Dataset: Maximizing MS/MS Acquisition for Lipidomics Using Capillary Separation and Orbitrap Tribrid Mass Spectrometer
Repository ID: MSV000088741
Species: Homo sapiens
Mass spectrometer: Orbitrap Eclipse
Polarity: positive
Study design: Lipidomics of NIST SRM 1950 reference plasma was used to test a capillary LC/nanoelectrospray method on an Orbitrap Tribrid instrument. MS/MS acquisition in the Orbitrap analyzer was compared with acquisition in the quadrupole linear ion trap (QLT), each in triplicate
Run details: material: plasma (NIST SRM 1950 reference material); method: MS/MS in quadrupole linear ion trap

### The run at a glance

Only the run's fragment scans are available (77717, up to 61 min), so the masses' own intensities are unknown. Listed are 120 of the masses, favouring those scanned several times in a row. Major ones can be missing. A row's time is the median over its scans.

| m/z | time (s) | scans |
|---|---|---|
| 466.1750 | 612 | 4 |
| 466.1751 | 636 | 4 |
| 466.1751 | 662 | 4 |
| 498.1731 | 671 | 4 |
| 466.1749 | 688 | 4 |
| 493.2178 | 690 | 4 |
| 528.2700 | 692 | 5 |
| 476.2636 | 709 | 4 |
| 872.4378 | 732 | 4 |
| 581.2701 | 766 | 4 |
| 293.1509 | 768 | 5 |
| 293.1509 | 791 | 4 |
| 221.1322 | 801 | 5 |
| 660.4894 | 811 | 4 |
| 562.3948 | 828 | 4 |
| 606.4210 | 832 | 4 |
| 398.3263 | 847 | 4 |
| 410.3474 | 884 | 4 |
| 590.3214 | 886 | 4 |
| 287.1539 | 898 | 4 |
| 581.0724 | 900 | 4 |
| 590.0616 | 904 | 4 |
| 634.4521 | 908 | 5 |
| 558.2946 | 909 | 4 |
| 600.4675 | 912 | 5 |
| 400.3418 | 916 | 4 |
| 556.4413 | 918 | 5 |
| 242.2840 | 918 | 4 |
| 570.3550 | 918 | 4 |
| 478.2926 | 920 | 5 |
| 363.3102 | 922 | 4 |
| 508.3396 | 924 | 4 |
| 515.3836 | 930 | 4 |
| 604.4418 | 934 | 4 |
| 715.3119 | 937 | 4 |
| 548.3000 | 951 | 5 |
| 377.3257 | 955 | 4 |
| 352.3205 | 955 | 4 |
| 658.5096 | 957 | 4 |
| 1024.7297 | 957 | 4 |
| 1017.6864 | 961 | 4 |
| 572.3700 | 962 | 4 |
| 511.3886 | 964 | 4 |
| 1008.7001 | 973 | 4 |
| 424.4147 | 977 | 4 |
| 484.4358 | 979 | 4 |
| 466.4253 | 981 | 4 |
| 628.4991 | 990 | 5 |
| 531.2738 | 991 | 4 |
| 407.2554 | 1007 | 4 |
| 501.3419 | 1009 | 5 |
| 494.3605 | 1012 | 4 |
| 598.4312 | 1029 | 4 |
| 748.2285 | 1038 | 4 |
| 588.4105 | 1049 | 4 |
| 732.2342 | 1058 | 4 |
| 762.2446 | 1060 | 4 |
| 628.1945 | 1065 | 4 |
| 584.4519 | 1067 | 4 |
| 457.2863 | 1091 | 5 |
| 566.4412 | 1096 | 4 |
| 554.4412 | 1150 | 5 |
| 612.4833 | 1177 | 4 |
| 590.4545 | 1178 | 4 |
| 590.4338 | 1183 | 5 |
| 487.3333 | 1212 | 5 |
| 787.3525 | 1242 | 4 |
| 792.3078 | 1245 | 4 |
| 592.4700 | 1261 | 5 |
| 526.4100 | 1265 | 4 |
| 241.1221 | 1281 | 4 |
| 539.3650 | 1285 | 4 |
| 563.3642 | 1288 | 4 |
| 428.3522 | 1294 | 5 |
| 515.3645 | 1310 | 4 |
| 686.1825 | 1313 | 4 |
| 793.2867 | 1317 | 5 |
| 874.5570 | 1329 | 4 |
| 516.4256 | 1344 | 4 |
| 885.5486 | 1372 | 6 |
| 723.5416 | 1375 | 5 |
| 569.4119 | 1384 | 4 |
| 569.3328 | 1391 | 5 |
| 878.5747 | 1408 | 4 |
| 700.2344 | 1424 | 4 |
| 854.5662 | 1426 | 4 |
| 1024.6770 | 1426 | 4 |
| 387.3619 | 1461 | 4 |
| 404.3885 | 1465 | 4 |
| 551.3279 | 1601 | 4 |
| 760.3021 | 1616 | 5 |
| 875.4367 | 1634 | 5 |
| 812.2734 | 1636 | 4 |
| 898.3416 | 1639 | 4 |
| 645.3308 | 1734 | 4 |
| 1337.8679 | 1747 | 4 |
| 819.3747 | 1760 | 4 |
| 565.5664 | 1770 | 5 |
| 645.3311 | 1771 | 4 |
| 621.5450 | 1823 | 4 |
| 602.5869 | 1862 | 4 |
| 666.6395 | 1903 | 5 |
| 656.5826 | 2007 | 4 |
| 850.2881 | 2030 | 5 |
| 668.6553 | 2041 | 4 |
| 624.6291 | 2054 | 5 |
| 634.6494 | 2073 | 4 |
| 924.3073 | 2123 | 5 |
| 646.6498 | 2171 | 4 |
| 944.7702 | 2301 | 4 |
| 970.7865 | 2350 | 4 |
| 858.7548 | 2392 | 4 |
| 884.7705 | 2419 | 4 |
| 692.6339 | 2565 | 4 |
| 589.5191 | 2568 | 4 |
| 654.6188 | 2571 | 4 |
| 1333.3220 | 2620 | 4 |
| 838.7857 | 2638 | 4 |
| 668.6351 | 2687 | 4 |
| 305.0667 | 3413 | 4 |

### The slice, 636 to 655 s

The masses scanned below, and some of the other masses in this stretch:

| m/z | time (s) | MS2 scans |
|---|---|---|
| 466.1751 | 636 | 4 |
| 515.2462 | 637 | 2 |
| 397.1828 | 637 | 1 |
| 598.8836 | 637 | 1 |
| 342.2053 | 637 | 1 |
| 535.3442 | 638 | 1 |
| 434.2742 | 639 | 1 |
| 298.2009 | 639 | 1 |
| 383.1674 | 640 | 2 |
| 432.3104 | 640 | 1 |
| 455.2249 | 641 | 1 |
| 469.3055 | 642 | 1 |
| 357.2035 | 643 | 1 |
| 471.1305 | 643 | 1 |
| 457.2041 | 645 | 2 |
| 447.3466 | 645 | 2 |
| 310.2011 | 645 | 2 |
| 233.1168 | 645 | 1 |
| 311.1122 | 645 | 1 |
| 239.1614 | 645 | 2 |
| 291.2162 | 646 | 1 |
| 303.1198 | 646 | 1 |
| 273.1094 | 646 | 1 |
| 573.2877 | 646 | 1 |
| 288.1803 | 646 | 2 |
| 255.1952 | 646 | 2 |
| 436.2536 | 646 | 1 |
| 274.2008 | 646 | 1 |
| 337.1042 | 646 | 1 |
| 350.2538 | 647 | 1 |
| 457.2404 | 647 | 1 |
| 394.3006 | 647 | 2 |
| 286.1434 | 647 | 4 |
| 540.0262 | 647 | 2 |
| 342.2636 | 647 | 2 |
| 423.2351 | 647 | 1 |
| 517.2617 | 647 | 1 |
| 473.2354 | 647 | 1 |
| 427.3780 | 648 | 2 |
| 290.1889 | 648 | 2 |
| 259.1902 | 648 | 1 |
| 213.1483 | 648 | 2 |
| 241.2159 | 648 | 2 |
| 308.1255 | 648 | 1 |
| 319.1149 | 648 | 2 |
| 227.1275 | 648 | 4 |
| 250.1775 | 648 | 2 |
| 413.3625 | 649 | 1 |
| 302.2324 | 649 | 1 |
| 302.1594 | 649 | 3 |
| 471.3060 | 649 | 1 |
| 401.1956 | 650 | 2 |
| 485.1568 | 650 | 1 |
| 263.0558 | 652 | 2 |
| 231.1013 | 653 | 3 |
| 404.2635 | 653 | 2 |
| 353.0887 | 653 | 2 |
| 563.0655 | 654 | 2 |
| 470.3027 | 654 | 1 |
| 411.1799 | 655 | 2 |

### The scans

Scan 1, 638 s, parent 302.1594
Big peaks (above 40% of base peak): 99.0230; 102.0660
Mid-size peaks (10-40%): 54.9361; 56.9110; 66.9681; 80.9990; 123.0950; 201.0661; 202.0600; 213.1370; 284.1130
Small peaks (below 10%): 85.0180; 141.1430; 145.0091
Ion formula probably C14H24NO6+. A better scan would help confirm this.

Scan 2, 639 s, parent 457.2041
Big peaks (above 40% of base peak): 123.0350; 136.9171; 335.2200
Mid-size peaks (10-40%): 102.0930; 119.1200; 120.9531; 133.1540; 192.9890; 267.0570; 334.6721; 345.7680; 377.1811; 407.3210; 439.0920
No formula scored well. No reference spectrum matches.

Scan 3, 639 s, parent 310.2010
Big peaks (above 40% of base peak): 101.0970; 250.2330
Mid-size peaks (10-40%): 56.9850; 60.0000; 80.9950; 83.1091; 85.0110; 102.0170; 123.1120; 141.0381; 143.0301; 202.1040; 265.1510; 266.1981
Ion formula probably C17H28NO4+. Some main peaks are unassigned, so the spectrum may be mixed.

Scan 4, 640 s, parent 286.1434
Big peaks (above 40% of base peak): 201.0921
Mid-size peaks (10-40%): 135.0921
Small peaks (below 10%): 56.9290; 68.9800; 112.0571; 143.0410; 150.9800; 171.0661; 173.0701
Ion formula probably C17H20NO3+.

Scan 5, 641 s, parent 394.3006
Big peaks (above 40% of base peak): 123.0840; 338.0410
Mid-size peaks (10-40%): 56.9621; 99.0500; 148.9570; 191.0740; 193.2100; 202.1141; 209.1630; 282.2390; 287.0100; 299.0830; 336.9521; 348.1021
No formula scored well. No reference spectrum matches.

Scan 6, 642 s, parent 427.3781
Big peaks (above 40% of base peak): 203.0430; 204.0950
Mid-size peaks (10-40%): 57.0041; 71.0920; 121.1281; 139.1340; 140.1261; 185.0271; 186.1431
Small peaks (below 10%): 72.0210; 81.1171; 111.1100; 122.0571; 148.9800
Ion formula probably C26H51O4+. Some main peaks are unassigned, so the spectrum may be mixed.

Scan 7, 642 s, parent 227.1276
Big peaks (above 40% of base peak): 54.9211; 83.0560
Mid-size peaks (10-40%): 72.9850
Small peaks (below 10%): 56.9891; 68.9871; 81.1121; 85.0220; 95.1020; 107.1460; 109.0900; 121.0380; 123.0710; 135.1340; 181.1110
The ion is C12H19O4+. A better scan would help confirm this. Some main peaks are unassigned, so the spectrum may be mixed.

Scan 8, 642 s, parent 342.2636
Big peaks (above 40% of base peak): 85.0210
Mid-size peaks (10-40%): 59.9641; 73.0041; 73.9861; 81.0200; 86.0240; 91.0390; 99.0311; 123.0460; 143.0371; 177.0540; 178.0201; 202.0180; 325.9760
The ion is C19H36NO4+. A better scan would help confirm this. Some main peaks are unassigned, so the spectrum may be mixed.

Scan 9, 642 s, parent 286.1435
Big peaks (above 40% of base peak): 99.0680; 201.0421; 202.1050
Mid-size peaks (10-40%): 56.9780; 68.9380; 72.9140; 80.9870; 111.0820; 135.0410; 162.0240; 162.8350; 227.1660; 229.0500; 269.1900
C17H20NO3+; most likely C17H19NO3 as [M+H]+. No structure assigned. Some main peaks are unassigned, so the spectrum may be mixed.

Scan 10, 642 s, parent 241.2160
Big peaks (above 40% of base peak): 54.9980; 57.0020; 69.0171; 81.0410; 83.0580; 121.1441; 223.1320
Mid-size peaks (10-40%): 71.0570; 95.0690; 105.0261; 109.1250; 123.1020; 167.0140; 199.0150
No formula scored well. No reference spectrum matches.

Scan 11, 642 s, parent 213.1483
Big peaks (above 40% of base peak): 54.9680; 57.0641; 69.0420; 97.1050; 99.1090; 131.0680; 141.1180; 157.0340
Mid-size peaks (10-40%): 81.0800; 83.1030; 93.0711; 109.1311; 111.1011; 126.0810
No formula scored well. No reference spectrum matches.

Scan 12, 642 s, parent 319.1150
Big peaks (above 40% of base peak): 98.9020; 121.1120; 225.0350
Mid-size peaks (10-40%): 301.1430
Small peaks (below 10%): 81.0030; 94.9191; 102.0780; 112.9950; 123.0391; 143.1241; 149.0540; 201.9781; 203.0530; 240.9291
Ion formula probably C15H20NaO6+. A better scan would help confirm this.

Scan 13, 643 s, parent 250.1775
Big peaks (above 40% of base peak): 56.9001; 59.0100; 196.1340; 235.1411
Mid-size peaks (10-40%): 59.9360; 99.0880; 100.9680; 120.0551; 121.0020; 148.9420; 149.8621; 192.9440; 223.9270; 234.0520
The ion is C13H25NNaO2+. This ion alone may not settle the call. Some main peaks are unassigned, so the spectrum may be mixed.

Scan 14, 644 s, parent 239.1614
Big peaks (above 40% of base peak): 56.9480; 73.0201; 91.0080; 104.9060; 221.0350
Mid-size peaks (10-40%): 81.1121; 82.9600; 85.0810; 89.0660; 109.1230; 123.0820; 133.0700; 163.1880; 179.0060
No formula scored well. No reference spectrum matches.

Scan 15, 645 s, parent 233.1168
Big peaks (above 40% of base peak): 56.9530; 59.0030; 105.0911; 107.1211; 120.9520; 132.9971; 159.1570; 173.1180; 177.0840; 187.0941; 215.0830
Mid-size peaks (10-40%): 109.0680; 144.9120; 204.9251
No formula scored well. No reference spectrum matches.

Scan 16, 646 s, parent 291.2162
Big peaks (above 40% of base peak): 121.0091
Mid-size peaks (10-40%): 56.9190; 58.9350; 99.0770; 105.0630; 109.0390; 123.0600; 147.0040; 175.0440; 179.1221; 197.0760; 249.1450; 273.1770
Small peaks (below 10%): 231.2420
No formula scored well. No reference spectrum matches.

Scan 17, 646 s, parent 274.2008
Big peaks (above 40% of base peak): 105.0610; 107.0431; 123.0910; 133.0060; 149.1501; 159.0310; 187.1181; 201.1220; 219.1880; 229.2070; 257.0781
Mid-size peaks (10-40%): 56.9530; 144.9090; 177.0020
No formula scored well. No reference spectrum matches.

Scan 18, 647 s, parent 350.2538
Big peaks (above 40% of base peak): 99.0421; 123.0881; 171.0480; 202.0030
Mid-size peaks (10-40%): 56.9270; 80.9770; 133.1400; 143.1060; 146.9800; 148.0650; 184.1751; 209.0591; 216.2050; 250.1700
No formula scored well. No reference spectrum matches.

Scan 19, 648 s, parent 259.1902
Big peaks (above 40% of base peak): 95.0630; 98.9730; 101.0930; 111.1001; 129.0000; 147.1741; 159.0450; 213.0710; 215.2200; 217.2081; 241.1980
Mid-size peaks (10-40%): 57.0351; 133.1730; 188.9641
No formula scored well. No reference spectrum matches.

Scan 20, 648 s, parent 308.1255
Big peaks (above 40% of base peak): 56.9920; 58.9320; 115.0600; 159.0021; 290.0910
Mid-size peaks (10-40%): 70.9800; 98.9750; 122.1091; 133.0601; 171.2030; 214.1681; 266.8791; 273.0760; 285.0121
Ion formula probably C17H19NNaO3+. This ion alone may not settle the call.

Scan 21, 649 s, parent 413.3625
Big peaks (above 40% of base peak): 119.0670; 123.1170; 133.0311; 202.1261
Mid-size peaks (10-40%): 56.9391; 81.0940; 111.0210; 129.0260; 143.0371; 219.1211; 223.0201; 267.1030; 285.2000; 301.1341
No formula scored well. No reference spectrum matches.

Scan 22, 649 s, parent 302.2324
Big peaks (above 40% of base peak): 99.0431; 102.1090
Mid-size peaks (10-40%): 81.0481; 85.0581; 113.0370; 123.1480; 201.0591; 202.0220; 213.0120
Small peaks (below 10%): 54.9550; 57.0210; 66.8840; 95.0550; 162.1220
Ion formula probably C16H32NO4+. Some main peaks are unassigned, so the spectrum may be mixed.

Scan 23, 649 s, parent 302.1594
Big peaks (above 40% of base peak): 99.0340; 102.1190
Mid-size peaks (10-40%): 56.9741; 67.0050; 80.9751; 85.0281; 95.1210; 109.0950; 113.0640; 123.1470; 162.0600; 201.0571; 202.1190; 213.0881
Ion formula probably C14H24NO6+. A better scan would help confirm this. Some main peaks are unassigned, so the spectrum may be mixed.

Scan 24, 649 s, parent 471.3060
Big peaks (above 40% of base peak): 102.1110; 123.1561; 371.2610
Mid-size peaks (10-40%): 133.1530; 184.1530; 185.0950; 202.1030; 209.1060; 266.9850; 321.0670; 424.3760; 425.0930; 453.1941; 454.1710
No formula scored well. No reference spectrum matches.

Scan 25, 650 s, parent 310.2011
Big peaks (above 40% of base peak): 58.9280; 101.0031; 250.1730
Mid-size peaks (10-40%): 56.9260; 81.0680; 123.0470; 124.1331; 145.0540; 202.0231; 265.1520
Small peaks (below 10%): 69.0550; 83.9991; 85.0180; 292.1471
Ion formula probably C17H28NO4+. Some main peaks are unassigned, so the spectrum may be mixed.

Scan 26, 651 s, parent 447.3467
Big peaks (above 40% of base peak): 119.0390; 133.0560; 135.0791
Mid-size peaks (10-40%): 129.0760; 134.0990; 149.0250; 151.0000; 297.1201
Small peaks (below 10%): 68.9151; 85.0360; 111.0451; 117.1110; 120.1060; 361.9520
Ion formula probably C28H47O4+. A better scan would help confirm this. Some main peaks are unassigned, so the spectrum may be mixed.

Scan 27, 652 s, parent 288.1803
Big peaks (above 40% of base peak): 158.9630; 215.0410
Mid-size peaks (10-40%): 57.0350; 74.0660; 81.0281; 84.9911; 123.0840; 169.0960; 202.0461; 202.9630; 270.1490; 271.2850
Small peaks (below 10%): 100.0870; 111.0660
No formula scored well. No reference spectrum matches.

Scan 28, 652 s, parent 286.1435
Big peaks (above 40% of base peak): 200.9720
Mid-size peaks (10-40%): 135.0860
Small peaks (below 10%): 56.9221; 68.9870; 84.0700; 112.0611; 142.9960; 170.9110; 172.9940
The ion is C17H20NO3+. A better scan would help confirm this. Some main peaks are unassigned, so the spectrum may be mixed.

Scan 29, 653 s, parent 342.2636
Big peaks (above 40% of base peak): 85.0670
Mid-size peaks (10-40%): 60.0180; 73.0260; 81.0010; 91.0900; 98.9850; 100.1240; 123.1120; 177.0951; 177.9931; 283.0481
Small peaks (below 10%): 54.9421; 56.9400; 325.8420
The ion is C19H36NO4+. A better scan would help confirm this. Some main peaks are unassigned, so the spectrum may be mixed.

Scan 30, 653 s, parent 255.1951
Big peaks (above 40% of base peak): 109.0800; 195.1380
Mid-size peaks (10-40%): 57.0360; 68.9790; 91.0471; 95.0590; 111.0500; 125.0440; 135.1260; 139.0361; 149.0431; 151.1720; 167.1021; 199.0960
Ion formula probably C15H27O3+. Some main peaks are unassigned, so the spectrum may be mixed.

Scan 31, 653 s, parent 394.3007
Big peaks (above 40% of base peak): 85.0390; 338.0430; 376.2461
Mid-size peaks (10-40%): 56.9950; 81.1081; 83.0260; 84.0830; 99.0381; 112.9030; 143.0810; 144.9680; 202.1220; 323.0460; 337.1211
No formula scored well. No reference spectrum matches.

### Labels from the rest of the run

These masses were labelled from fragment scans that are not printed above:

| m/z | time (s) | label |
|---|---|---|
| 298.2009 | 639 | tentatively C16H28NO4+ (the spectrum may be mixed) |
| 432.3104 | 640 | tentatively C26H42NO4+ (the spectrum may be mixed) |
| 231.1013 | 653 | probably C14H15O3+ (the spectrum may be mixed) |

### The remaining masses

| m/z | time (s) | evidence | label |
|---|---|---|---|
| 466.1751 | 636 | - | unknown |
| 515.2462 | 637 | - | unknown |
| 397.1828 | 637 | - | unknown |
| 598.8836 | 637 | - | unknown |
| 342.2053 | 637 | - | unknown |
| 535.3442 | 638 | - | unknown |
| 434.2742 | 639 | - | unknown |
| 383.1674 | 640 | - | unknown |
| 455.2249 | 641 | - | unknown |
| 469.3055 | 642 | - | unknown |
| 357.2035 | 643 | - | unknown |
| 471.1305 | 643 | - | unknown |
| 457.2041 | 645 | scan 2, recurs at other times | unknown (perhaps background, or a peak's tail) |
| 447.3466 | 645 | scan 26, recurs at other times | tentatively C28H47O4+ (the spectrum may be mixed) (perhaps background, or a peak's tail) |
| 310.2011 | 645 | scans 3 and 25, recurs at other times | tentatively C17H28NO4+ (the spectrum may be mixed) (perhaps background, or a peak's tail) |
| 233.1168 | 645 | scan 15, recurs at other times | unknown (perhaps background, or a peak's tail) |
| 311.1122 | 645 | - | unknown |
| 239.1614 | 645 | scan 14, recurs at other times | unknown (perhaps background, or a peak's tail) |
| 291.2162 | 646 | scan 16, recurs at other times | unknown (perhaps background, or a peak's tail) |
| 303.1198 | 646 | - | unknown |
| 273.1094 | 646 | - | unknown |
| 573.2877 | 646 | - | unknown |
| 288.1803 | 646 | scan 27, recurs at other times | unknown (perhaps background, or a peak's tail) |
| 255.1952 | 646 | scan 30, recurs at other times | tentatively C15H27O3+ (the spectrum may be mixed) (perhaps background, or a peak's tail) |
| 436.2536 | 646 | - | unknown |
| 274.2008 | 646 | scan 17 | unknown |
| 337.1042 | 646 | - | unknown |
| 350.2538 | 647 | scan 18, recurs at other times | unknown (perhaps background, or a peak's tail) |
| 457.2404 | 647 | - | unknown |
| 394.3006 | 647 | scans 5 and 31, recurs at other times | unknown (perhaps background, or a peak's tail) |
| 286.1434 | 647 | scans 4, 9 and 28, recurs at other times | probably C17H19NO3 [M+H]+ (the spectrum may be mixed) (perhaps background, or a peak's tail) |
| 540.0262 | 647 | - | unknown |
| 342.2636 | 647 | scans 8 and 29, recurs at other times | probably C19H36NO4+ (the spectrum may be mixed) (perhaps background, or a peak's tail) |
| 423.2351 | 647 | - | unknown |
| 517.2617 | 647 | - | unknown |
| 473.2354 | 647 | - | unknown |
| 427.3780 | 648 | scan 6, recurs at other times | tentatively C26H51O4+ (the spectrum may be mixed) (perhaps background, or a peak's tail) |
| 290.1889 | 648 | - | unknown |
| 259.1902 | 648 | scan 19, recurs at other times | unknown (perhaps background, or a peak's tail) |
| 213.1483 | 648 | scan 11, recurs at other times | unknown (perhaps background, or a peak's tail) |
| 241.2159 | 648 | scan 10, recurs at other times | unknown (perhaps background, or a peak's tail) |
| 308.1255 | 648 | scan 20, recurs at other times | tentatively C17H19NNaO3+ (perhaps background, or a peak's tail) |
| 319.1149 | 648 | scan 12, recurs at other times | tentatively C15H20NaO6+ (perhaps background, or a peak's tail) |
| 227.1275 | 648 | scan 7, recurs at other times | probably C12H19O4+ (the spectrum may be mixed) (perhaps background, or a peak's tail) |
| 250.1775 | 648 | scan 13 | probably C13H25NNaO2+ (the spectrum may be mixed) |
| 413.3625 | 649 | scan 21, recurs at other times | unknown (perhaps background, or a peak's tail) |
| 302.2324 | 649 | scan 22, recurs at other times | tentatively C16H32NO4+ (the spectrum may be mixed) (perhaps background, or a peak's tail) |
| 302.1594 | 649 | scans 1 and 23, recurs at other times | tentatively C14H24NO6+ (perhaps background, or a peak's tail) |
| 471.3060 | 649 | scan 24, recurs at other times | unknown (perhaps background, or a peak's tail) |
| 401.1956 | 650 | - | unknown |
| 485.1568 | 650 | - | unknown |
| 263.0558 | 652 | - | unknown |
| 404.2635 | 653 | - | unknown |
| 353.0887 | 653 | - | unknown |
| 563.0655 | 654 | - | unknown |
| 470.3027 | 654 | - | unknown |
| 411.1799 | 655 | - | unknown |